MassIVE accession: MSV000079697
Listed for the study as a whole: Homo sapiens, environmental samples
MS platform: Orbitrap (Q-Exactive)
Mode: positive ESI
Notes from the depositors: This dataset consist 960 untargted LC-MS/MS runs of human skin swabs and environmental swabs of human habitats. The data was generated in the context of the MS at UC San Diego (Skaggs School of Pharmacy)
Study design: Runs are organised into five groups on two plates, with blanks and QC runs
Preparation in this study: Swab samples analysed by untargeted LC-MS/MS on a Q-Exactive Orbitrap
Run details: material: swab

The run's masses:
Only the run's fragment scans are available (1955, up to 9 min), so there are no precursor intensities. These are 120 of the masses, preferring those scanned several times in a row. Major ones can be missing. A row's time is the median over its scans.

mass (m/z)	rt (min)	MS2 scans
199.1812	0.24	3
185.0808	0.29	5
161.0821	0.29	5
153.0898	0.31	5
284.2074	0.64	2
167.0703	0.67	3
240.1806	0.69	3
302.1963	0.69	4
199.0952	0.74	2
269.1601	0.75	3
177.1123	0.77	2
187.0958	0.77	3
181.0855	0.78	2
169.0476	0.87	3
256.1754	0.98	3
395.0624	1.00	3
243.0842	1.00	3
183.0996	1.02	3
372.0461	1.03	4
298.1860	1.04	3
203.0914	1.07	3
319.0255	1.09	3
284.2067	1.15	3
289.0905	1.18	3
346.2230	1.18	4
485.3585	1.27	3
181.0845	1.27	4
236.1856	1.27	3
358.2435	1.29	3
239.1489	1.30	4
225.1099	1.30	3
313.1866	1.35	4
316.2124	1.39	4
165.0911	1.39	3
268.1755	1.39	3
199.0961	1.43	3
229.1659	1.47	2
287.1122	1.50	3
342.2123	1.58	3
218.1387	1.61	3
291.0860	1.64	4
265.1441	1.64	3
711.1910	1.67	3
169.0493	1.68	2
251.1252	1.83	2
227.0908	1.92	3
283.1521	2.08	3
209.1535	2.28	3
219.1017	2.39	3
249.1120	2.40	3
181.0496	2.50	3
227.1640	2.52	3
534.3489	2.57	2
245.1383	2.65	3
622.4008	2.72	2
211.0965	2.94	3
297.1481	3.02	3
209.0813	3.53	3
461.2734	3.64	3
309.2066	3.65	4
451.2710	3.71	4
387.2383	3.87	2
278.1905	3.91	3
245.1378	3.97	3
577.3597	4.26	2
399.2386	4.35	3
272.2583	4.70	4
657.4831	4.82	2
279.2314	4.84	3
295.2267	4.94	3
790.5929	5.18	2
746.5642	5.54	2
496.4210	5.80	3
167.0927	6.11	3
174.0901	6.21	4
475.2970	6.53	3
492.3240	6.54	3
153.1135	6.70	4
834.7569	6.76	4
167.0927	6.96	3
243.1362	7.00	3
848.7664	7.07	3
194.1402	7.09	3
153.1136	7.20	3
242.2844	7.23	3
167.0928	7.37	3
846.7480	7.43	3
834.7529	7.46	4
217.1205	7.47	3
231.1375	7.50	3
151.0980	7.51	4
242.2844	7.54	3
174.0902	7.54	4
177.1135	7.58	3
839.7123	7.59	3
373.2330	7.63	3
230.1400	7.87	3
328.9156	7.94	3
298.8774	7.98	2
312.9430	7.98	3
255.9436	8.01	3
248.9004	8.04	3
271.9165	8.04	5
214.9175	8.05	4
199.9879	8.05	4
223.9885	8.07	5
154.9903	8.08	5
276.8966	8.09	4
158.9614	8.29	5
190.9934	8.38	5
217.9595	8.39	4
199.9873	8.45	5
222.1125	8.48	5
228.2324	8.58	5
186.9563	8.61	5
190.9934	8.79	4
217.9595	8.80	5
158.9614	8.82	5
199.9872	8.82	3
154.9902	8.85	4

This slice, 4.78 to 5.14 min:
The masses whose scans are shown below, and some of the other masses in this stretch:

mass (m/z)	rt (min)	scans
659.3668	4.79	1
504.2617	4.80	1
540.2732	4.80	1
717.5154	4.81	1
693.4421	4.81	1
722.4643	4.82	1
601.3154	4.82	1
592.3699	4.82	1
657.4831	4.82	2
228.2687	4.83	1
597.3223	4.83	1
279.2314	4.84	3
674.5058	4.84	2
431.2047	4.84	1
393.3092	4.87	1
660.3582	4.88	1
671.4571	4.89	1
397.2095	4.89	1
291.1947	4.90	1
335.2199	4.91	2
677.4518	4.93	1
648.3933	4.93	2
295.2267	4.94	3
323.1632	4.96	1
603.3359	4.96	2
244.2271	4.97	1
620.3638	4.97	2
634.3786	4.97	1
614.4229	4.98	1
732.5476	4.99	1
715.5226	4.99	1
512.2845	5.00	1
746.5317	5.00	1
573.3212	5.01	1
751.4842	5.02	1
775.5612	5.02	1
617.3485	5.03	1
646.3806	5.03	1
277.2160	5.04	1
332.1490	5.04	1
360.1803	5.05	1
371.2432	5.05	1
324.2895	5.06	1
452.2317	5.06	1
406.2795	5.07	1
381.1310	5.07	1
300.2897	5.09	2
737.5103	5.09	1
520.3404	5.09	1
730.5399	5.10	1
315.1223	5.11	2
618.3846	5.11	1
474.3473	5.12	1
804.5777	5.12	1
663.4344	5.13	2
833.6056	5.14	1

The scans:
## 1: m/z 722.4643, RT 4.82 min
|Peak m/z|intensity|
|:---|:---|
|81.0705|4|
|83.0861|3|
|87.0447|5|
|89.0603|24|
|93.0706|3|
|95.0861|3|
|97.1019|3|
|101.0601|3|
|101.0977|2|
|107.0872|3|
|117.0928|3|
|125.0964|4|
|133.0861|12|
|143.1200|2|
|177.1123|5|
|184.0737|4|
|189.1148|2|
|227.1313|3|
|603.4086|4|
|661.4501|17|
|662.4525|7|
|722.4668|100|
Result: Low-mass fragments fit 125.0964 C8H13O+, 101.0601 C5H9O2+, 97.1019 C7H13+, 95.0861 C7H11+, 93.0706 C7H9+, 89.0603 C4H9O2+, 87.0447 C4H7O2+, 83.0861 C6H11+, 81.0705 C6H9+.

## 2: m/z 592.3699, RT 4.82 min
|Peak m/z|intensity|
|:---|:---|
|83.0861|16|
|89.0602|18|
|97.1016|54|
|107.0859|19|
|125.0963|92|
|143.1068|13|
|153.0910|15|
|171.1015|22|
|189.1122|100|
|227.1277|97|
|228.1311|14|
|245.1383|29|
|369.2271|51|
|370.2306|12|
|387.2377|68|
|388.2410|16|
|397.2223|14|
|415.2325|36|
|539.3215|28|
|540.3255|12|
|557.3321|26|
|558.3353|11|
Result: Ion C29H54NO11+, likely [M+NH4]+ of C29H50O11; structure open.
Peaks:
- 83.0861 = C6H11+
- 89.0602 = C4H9O2+
- 97.1016 = C7H13+
- 107.0859 = C8H11+
- 125.0963 = C8H13O+
- 143.1068 = C8H15O2+
- 153.0910 = C9H13O2+
- 171.1015 = C9H15O3+
- 189.1122 = C9H17O4+
- 227.1277 = C12H19O4+
- 245.1383 = C12H21O5+
- 369.2271 = C20H33O6+
- 387.2377 = C20H35O7+
- 415.2325 = C21H35O8+
- 539.3215 = C29H47O9+ loss of 2 H2O + NH3
- 557.3321 = C29H49O10+ loss of H2O + NH3

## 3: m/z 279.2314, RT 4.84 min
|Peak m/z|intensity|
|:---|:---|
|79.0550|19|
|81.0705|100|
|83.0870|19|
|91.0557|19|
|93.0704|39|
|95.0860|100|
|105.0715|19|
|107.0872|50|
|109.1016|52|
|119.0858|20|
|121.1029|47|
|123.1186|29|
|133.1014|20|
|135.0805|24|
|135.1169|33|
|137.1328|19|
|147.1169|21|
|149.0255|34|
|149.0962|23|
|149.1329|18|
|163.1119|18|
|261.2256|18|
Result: Candidate ion formulas, none certain: C18H31O2+ 0.36. Low-mass fragments fit 163.1119 C11H15O+, 149.1329 C11H17+, 149.0962 C10H13O+, 147.1169 C11H15+, 137.1328 C10H17+, 135.1169 C10H15+, 135.0805 C9H11O+, 119.0858 C9H11+, 109.1016 C8H13+, 95.0860 C7H11+, 93.0704 C7H9+, 81.0705 C6H9+, 79.0550 C6H7+.

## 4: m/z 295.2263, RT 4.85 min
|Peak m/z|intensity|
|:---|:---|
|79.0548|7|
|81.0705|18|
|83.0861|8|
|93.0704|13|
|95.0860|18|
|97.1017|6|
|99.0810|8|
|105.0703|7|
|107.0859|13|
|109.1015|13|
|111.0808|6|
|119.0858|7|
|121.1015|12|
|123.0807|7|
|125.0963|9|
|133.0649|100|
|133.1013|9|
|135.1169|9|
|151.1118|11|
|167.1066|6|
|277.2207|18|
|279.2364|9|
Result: Ion C18H31O3+, likely [M+H]+ of C18H30O3; structure open.
Peaks:
- 79.0548 = C6H7+
- 81.0705 = C6H9+
- 83.0861 = C6H11+
- 93.0704 = C7H9+
- 95.0860 = C7H11+
- 97.1017 = C7H13+
- 99.0810 = C6H11O+
- 105.0703 = C8H9+
- 107.0859 = C8H11+
- 109.1015 = C8H13+
- 111.0808 = C7H11O+
- 119.0858 = C9H11+
- 121.1015 = C9H13+
- 123.0807 = C8H11O+
- 125.0963 = C8H13O+
- 133.0649 = C9H9O+
- 135.1169 = C10H15+
- 151.1118 = C10H15O+
- 167.1066 = C10H15O2+

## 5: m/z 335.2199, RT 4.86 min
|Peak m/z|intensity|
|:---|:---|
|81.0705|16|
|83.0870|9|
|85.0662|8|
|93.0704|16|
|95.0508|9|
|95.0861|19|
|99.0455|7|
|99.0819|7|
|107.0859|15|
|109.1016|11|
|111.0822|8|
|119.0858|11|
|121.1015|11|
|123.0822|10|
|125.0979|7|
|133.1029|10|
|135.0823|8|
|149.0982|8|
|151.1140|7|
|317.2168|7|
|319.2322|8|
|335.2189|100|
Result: Low-mass fragments fit 121.1015 C9H13+, 119.0858 C9H11+, 109.1016 C8H13+, 107.0859 C8H11+, 95.0861 C7H11+, 93.0704 C7H9+, 81.0705 C6H9+.

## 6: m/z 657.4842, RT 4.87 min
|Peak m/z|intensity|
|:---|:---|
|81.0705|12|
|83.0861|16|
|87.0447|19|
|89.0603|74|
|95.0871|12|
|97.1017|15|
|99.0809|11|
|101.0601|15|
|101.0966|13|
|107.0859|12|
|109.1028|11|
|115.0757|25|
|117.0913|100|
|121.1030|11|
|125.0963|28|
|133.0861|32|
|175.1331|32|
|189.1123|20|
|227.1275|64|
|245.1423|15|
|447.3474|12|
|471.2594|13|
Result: Low-mass fragments fit 125.0963 C8H13O+, 117.0913 C6H13O2+, 115.0757 C6H11O2+, 107.0859 C8H11+, 101.0966 C6H13O+, 101.0601 C5H9O2+, 99.0809 C6H11O+, 97.1017 C7H13+, 89.0603 C4H9O2+, 87.0447 C4H7O2+, 83.0861 C6H11+, 81.0705 C6H9+.

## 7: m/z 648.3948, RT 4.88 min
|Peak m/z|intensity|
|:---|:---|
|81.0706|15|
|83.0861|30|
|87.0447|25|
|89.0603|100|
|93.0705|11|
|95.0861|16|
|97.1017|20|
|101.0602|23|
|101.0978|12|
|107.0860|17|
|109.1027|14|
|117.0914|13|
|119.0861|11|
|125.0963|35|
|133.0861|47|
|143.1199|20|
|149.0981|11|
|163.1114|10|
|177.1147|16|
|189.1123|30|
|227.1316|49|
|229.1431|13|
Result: Tentative composition C32H58NO12+. This scan alone may not settle the call.
Peaks:
- 81.0706 = C6H9+
- 83.0861 = C6H11+
- 87.0447 = C4H7O2+
- 89.0603 = C4H9O2+
- 93.0705 = C7H9+
- 95.0861 = C7H11+
- 97.1017 = C7H13+
- 101.0602 = C5H9O2+
- 107.0860 = C8H11+
- 117.0914 = C6H13O2+
- 119.0861 = C9H11+
- 125.0963 = C8H13O+
- 163.1114 = C11H15O+
- 177.1147 = C11H15NO+•
- 189.1123 = C9H17O4+
- 227.1316 = C15H17NO+•
- 229.1431 = C12H21O4+

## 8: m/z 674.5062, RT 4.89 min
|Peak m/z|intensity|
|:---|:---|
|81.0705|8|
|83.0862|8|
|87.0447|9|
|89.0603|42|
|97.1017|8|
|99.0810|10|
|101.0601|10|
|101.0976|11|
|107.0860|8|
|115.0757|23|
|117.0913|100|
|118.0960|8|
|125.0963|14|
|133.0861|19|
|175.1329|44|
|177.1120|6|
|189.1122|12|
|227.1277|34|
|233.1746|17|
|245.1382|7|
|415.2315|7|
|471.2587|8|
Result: [M+NH4]+ of C33H68O12; best candidate, uncertain: PPG (11), CC(O)COC(C)COC(C)COC(C)COC(C)COC(C)COC(C)COC(C)COC(C)COC(C)COC(C)CO. Likely class: Organooxygen compounds.
Peaks:
- 81.0705 = C6H9+
- 83.0862 = C6H11+
- 87.0447 = C4H7O2+
- 89.0603 = C4H9O2+
- 97.1017 = C7H13+
- 99.0810 = C6H11O+
- 101.0601 = C5H9O2+
- 107.0860 = C8H11+
- 115.0757 = C6H11O2+
- 117.0913 = C6H13O2+
- 125.0963 = C8H13O+
- 175.1329 = C9H19O3+
- 177.1120 = C8H17O4+
- 189.1122 = C9H17O4+
- 227.1277 = C12H19O4+
- 233.1746 = C12H25O4+
- 245.1382 = C12H21O5+
Ranked candidates for C33H68O12 [M+NH4]+:
- PPG (11), CC(O)COC(C)COC(C)COC(C)COC(C)COC(C)COC(C)COC(C)COC(C)COC(C)COC(C)CO (0.51)
- none of these (0.49)

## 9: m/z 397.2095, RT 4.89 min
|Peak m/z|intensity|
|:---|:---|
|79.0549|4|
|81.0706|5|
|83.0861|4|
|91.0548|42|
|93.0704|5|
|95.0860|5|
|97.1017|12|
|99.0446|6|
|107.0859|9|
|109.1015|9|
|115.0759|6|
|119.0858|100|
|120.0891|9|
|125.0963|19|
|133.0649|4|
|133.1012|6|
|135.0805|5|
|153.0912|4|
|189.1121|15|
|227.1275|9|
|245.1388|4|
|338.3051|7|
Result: Low-mass fragments fit 135.0805 C9H11O+, 125.0963 C8H13O+, 119.0858 C9H11+, 115.0759 C6H11O2+, 109.1015 C8H13+, 107.0859 C8H11+, 99.0446 C5H7O2+, 97.1017 C7H13+, 95.0860 C7H11+, 91.0548 C7H7+, 81.0706 C6H9+.

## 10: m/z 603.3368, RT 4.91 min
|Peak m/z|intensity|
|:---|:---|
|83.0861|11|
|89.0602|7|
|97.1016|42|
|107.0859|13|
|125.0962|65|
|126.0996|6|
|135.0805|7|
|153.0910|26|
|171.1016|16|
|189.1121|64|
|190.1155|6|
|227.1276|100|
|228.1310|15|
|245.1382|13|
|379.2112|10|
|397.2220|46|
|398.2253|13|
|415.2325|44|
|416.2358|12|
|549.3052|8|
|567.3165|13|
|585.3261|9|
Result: Tentative composition C30H51O12+.
Peaks:
- 83.0861 = C6H11+
- 89.0602 = C4H9O2+
- 97.1016 = C7H13+
- 107.0859 = C8H11+
- 125.0962 = C8H13O+
- 135.0805 = C9H11O+
- 153.0910 = C9H13O2+
- 171.1016 = C9H15O3+
- 189.1121 = C9H17O4+
- 227.1276 = C12H19O4+
- 245.1382 = C12H21O5+
- 379.2112 = C21H31O6+
- 397.2220 = C21H33O7+
- 415.2325 = C21H35O8+
- 549.3052 = C30H45O9+ loss of 3 H2O
- 567.3165 = C30H47O10+ loss of 2 H2O
- 585.3261 = C30H49O11+ loss of H2O

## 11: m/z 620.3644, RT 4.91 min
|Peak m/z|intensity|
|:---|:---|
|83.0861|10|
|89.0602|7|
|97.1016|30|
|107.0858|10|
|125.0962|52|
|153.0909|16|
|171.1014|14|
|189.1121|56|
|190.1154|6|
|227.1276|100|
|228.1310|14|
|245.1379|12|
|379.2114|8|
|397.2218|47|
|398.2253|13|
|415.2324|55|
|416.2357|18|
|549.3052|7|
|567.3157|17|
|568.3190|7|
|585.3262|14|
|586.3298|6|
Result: Tentative composition C30H54NO12+.
Peaks:
- 83.0861 = C6H11+
- 89.0602 = C4H9O2+
- 97.1016 = C7H13+
- 107.0858 = C8H11+
- 125.0962 = C8H13O+
- 153.0909 = C9H13O2+
- 171.1014 = C9H15O3+
- 189.1121 = C9H17O4+
- 227.1276 = C12H19O4+
- 245.1379 = C12H21O5+
- 397.2218 = C21H33O7+
- 415.2324 = C21H35O8+
- 549.3052 = C30H45O9+
- 567.3157 = C30H47O10+ loss of 2 H2O + NH3
- 585.3262 = C30H49O11+ loss of H2O + NH3

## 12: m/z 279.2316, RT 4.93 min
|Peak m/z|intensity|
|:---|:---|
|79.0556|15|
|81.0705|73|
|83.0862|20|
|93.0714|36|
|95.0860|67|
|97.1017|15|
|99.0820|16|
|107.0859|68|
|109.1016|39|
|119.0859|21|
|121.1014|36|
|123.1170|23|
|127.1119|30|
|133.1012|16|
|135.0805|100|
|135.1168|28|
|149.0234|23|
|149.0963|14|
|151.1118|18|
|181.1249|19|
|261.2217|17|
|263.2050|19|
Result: Candidate ion formulas, none certain: C18H31O2+ 0.87. Under C18H31O2+: peaks explained: 261.2217 C18H29O+, 151.1118 C10H15O+, 149.0963 C10H13O+, 135.1168 C10H15+, 135.0805 C9H11O+, 127.1119 C8H15O+, 123.1170 C9H15+, 121.1014 C9H13+, 119.0859 C9H11+, 109.1016 C8H13+, 107.0859 C8H11+, 97.1017 C7H13+, 95.0860 C7H11+, 83.0862 C6H11+, 81.0705 C6H9+. Neutral losses: H2O to 261.2217.

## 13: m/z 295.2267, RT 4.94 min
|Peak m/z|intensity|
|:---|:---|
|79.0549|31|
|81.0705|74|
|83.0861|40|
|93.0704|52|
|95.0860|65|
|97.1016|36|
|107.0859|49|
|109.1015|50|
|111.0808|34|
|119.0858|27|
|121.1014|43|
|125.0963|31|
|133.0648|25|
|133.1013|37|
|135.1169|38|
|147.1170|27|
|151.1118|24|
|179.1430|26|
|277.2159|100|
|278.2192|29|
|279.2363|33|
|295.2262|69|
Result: Composition C18H31O3+; not identified further.
Peaks:
- 79.0549 = C6H7+
- 81.0705 = C6H9+
- 83.0861 = C6H11+
- 93.0704 = C7H9+
- 95.0860 = C7H11+
- 97.1016 = C7H13+
- 107.0859 = C8H11+
- 109.1015 = C8H13+
- 111.0808 = C7H11O+
- 119.0858 = C9H11+
- 121.1014 = C9H13+
- 125.0963 = C8H13O+
- 133.0648 = C9H9O+
- 135.1169 = C10H15+
- 147.1170 = C11H15+
- 151.1118 = C10H15O+
- 179.1430 = C12H19O+
- 277.2159 = C18H29O2+ loss of H2O
- 295.2262 = precursor

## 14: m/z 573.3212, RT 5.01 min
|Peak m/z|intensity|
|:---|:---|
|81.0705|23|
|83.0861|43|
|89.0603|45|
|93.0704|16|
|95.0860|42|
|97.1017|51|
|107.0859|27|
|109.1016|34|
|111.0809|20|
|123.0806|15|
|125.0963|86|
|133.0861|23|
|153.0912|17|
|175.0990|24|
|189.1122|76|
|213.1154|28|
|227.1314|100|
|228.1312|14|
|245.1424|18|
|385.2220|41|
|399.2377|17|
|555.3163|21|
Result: Low-mass fragments fit 125.0963 C8H13O+, 123.0806 C8H11O+, 111.0809 C7H11O+, 109.1016 C8H13+, 107.0859 C8H11+, 97.1017 C7H13+, 95.0860 C7H11+, 93.0704 C7H9+, 89.0603 C4H9O2+, 83.0861 C6H11+, 81.0705 C6H9+.

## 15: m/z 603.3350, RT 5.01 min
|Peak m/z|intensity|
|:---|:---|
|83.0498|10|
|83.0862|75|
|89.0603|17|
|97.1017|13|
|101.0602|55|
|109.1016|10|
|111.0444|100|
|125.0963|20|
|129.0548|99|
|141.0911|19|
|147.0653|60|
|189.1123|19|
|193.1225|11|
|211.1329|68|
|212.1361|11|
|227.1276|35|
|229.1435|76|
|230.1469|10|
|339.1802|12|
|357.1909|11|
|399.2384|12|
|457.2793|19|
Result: Candidate ion formulas, none certain: C34H51O7S+ 0.36; C28H52NaO12+ 0.21. Neutral losses: C6H10O4 to 457.2793. Low-mass fragments fit 141.0911 C8H13O2+, 129.0548 C6H9O3+, 125.0963 C8H13O+, 111.0444 C6H7O2+, 109.1016 C8H13+, 101.0602 C5H9O2+, 97.1017 C7H13+, 89.0603 C4H9O2+, 83.0862 C6H11+, 83.0498 C5H7O+.

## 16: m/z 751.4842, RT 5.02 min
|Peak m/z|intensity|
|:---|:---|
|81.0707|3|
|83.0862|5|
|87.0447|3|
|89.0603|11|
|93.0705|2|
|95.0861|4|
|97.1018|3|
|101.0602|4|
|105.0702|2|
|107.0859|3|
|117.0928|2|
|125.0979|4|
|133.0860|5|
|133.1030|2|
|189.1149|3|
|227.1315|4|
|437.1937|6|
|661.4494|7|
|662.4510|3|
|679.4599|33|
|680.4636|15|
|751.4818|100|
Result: Tentative composition C36H72NaO14+. This ion alone may not settle the call.
Peaks:
- 81.0707 = C6H9+
- 83.0862 = C6H11+
- 87.0447 = C4H7O2+
- 89.0603 = C4H9O2+
- 93.0705 = C7H9+
- 95.0861 = C7H11+
- 97.1018 = C7H13+
- 101.0602 = C5H9O2+
- 105.0702 = C8H9+
- 107.0859 = C8H11+
- 661.4494 = C33H66NaO11+ loss of C3H6O3
- 679.4599 = C33H68NaO12+ loss of C3H4O2
- 751.4818 = precursor

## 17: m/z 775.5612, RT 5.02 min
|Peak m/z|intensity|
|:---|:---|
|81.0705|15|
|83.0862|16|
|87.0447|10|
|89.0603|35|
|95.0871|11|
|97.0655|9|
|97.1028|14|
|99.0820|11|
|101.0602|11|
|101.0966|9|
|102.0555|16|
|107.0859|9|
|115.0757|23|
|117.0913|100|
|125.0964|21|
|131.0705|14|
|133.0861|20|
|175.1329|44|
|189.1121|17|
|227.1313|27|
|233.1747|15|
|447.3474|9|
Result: Low-mass fragments fit 131.0705 C6H11O3+, 125.0964 C8H13O+, 117.0913 C6H13O2+, 115.0757 C6H11O2+, 107.0859 C8H11+, 102.0555 C4H8NO2+, 101.0966 C6H13O+, 101.0602 C5H9O2+, 97.0655 C6H9O+, 89.0603 C4H9O2+, 87.0447 C4H7O2+, 83.0862 C6H11+, 81.0705 C6H9+.

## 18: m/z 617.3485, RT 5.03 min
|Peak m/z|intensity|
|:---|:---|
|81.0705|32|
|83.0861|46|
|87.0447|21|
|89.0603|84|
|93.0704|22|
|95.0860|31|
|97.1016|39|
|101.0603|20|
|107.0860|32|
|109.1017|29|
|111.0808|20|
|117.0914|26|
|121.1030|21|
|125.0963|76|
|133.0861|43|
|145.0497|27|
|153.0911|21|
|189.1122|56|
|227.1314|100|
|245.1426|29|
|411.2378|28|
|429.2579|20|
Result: Low-mass fragments fit 125.0963 C8H13O+, 117.0914 C6H13O2+, 111.0808 C7H11O+, 109.1017 C8H13+, 107.0860 C8H11+, 101.0603 C5H9O2+, 97.1016 C7H13+, 95.0860 C7H11+, 93.0704 C7H9+, 89.0603 C4H9O2+, 87.0447 C4H7O2+, 83.0861 C6H11+, 81.0705 C6H9+.

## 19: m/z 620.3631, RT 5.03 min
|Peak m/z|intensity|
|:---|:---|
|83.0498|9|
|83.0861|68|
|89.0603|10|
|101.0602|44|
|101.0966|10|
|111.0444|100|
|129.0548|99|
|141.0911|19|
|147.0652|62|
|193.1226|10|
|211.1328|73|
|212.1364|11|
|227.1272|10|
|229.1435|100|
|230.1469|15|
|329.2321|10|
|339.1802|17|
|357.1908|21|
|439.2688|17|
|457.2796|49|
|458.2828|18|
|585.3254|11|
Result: Ion C30H54NO12+, likely [M+NH4]+ of C30H50O12; structure open.
Peaks:
- 83.0498 = C5H7O+
- 83.0861 = C6H11+
- 89.0603 = C4H9O2+
- 101.0602 = C5H9O2+
- 101.0966 = C6H13O+
- 111.0444 = C6H7O2+
- 129.0548 = C6H9O3+
- 141.0911 = C8H13O2+
- 147.0652 = C6H11O4+
- 193.1226 = C12H17O2+
- 211.1328 = C12H19O3+
- 229.1435 = C12H21O4+
- 329.2321 = C18H33O5+
- 339.1802 = C18H27O6+
- 357.1908 = C18H29O7+
- 439.2688 = C24H39O7+
- 457.2796 = C24H41O8+
Ranked candidates for C30H50O12 [M+NH4]+:
- O=C(O)CCCCC(=O)OCCCCCCOC(=O)CCCCC(=O)OCCCCCCOC(=O)CCCCC(=O)O (in silico) (0.21)
- none of these (0.79)

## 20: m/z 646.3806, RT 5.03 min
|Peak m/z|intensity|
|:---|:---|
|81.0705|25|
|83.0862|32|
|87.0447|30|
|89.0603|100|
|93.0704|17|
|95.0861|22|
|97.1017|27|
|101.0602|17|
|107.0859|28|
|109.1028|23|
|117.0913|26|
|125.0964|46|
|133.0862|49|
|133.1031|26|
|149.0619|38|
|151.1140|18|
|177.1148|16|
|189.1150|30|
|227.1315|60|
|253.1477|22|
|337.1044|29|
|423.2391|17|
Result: Tentative composition C32H56NO12+. This ion alone may not settle the call.
Peaks:
- 81.0705 = C6H9+
- 83.0862 = C6H11+
- 87.0447 = C4H7O2+
- 89.0603 = C4H9O2+
- 93.0704 = C7H9+
- 95.0861 = C7H11+
- 97.1017 = C7H13+
- 101.0602 = C5H9O2+
- 107.0859 = C8H11+
- 117.0913 = C6H13O2+
- 125.0964 = C8H13O+
- 177.1148 = C11H15NO+•
- 189.1150 = C12H15NO+•
- 227.1315 = C15H17NO+•
- 423.2391 = C23H35O7+

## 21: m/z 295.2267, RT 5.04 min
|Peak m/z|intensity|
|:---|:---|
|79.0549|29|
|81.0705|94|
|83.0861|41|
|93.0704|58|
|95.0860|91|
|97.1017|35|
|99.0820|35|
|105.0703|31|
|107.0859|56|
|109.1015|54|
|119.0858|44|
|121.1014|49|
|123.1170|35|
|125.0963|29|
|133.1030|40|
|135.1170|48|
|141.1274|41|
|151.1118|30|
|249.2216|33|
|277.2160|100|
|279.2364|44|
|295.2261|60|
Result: Composition C18H31O3+; not identified further.
Peaks:
- 79.0549 = C6H7+
- 81.0705 = C6H9+
- 83.0861 = C6H11+
- 93.0704 = C7H9+
- 95.0860 = C7H11+
- 97.1017 = C7H13+
- 105.0703 = C8H9+
- 107.0859 = C8H11+
- 109.1015 = C8H13+
- 119.0858 = C9H11+
- 121.1014 = C9H13+
- 123.1170 = C9H15+
- 125.0963 = C8H13O+
- 135.1170 = C10H15+
- 141.1274 = C9H17O+
- 151.1118 = C10H15O+
- 249.2216 = C17H29O+ loss of CH2O2
- 277.2160 = C18H29O2+ loss of H2O
- 295.2261 = precursor

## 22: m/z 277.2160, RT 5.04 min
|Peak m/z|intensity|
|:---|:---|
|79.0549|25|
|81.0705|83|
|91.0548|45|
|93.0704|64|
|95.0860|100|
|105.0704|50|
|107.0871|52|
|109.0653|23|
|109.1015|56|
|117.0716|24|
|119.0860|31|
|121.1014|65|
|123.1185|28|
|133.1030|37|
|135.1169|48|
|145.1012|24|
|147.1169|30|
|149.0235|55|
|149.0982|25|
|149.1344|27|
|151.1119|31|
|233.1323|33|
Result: Candidate ion formulas, none certain: C18H29O2+ 0.55. Under C18H29O2+: peaks explained: 151.1119 C10H15O+, 147.1169 C11H15+, 145.1012 C11H13+, 135.1169 C10H15+, 121.1014 C9H13+, 119.0860 C9H11+, 109.1015 C8H13+, 109.0653 C7H9O+, 105.0704 C8H9+, 95.0860 C7H11+, 93.0704 C7H9+, 91.0548 C7H7+, 81.0705 C6H9+, 79.0549 C6H7+.

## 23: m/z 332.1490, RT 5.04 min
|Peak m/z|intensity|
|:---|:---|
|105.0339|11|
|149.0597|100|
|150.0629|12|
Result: C18H18O5, seen as [M+NH4]+; assigned to Diethylene glycol dibenzoate, O=C(OCCOCCOC(=O)c1ccccc1)c1ccccc1. Likely class: Benzene and substituted derivatives.
Peaks:
- 105.0339 = C7H5O+ benzoyl
- 149.0597 = C9H9O2+ (*CCOC(=O)c1ccccc1)
Ranked candidates for C18H18O5 [M+NH4]+:
- Diethylene glycol dibenzoate, O=C(OCCOCCOC(=O)c1ccccc1)c1ccccc1 (0.97)
- none of these (0.03)

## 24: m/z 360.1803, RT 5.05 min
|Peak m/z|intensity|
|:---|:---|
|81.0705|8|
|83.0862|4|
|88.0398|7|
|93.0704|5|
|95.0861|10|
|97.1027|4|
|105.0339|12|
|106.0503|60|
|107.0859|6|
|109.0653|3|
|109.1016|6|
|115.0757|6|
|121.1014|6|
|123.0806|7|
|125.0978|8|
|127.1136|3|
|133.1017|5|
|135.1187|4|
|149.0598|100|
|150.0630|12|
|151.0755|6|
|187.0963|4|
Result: Tentative composition C20H26NO5+. This scan alone may not settle the call.
Peaks:
- 81.0705 = C6H9+
- 83.0862 = C6H11+
- 93.0704 = C7H9+
- 95.0861 = C7H11+
- 105.0339 = C7H5O+
- 107.0859 = C8H11+
- 109.1016 = C8H13+
- 115.0757 = C6H11O2+
- 121.1014 = C9H13+
- 123.0806 = C8H11O+
- 149.0598 = C9H9O2+
- 151.0755 = C9H11O2+
- 187.0963 = C9H15O4+

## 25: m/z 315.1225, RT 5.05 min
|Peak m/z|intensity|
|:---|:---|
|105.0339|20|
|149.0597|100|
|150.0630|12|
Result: Elutes with scan 23, and the two masses fit one molecule, C18H18O5, as [M+NH4]+ there and [M+H]+ here. [M+H]+ of C18H18O5; probably Diethylene glycol dibenzoate, O=C(OCCOCCOC(=O)c1ccccc1)c1ccccc1 or a near isomer.
Peaks:
- 105.0339 = C7H5O+
- 149.0597 = C9H9O2+
Ranked candidates for C18H18O5 [M+H]+:
- Diethylene glycol dibenzoate, O=C(OCCOCCOC(=O)c1ccccc1)c1ccccc1 (0.42)
- none of these (0.58)

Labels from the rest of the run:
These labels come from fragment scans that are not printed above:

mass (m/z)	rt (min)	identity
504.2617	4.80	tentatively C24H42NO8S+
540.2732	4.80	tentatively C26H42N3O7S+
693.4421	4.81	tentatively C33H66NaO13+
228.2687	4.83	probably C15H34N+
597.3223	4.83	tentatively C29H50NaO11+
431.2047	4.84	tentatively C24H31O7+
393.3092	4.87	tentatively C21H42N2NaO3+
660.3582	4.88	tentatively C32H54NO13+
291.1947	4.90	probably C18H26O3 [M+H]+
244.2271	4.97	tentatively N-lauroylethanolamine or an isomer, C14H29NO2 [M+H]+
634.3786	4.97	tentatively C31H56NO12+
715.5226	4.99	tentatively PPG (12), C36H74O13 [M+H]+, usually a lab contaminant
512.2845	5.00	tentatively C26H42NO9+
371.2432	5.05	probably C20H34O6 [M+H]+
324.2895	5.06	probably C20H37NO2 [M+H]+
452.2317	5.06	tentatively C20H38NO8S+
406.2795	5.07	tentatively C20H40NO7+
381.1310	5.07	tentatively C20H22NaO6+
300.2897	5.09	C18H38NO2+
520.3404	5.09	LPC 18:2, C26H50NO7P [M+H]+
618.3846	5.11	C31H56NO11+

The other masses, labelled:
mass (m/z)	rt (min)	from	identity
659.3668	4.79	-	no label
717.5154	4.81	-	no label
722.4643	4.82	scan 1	no label
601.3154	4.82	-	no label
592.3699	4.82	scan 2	probably C29H50O11 [M+NH4]+
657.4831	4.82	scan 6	no label
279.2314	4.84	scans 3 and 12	no label
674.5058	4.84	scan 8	tentatively PPG (11), C33H68O12 [M+NH4]+, usually a lab contaminant
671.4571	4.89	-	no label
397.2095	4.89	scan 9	no label
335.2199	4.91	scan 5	no label
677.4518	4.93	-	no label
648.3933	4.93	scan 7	tentatively C32H58NO12+
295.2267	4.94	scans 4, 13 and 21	probably C18H30O3 [M+H]+
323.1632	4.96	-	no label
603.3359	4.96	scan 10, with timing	probably [M+H]+ of the molecule that gives 620.3638 (C30H50O12)
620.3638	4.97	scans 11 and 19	probably C30H50O12 [M+NH4]+
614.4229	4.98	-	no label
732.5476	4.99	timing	probably [M+NH4]+ of the molecule that gives 715.5226 (tentatively PPG (12)), usually a lab contaminant
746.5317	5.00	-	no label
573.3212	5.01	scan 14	no label
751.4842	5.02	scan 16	tentatively C36H72NaO14+
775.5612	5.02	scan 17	no label
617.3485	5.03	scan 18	no label
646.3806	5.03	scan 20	tentatively C32H56NO12+
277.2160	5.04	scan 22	no label
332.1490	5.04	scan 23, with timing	probably [M+NH4]+ of the molecule that gives 315.1223 (likely Diethylene glycol dibenzoate or an isomer), usually a lab contaminant
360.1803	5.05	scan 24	tentatively C20H26NO5+
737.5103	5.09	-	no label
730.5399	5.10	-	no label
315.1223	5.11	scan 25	likely Diethylene glycol dibenzoate or an isomer, C18H18O5 [M+H]+, usually a lab contaminant
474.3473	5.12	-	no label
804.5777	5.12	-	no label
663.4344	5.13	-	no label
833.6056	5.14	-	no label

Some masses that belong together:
- At 4.97 min, 2 masses probably come from one molecule, C30H50O12: 620.3638 [M+NH4]+ and 603.3359 [M+H]+.
- At 4.99 min, 2 masses probably come from one molecule, tentatively PPG (12) (C36H74O13), usually a lab contaminant: 715.5226 [M+H]+ and 732.5476 [M+NH4]+.
- At 5.11 min, 2 masses probably come from one molecule, likely Diethylene glycol dibenzoate or an isomer (C18H18O5), usually a lab contaminant: 315.1223 [M+H]+ and 332.1490 [M+NH4]+.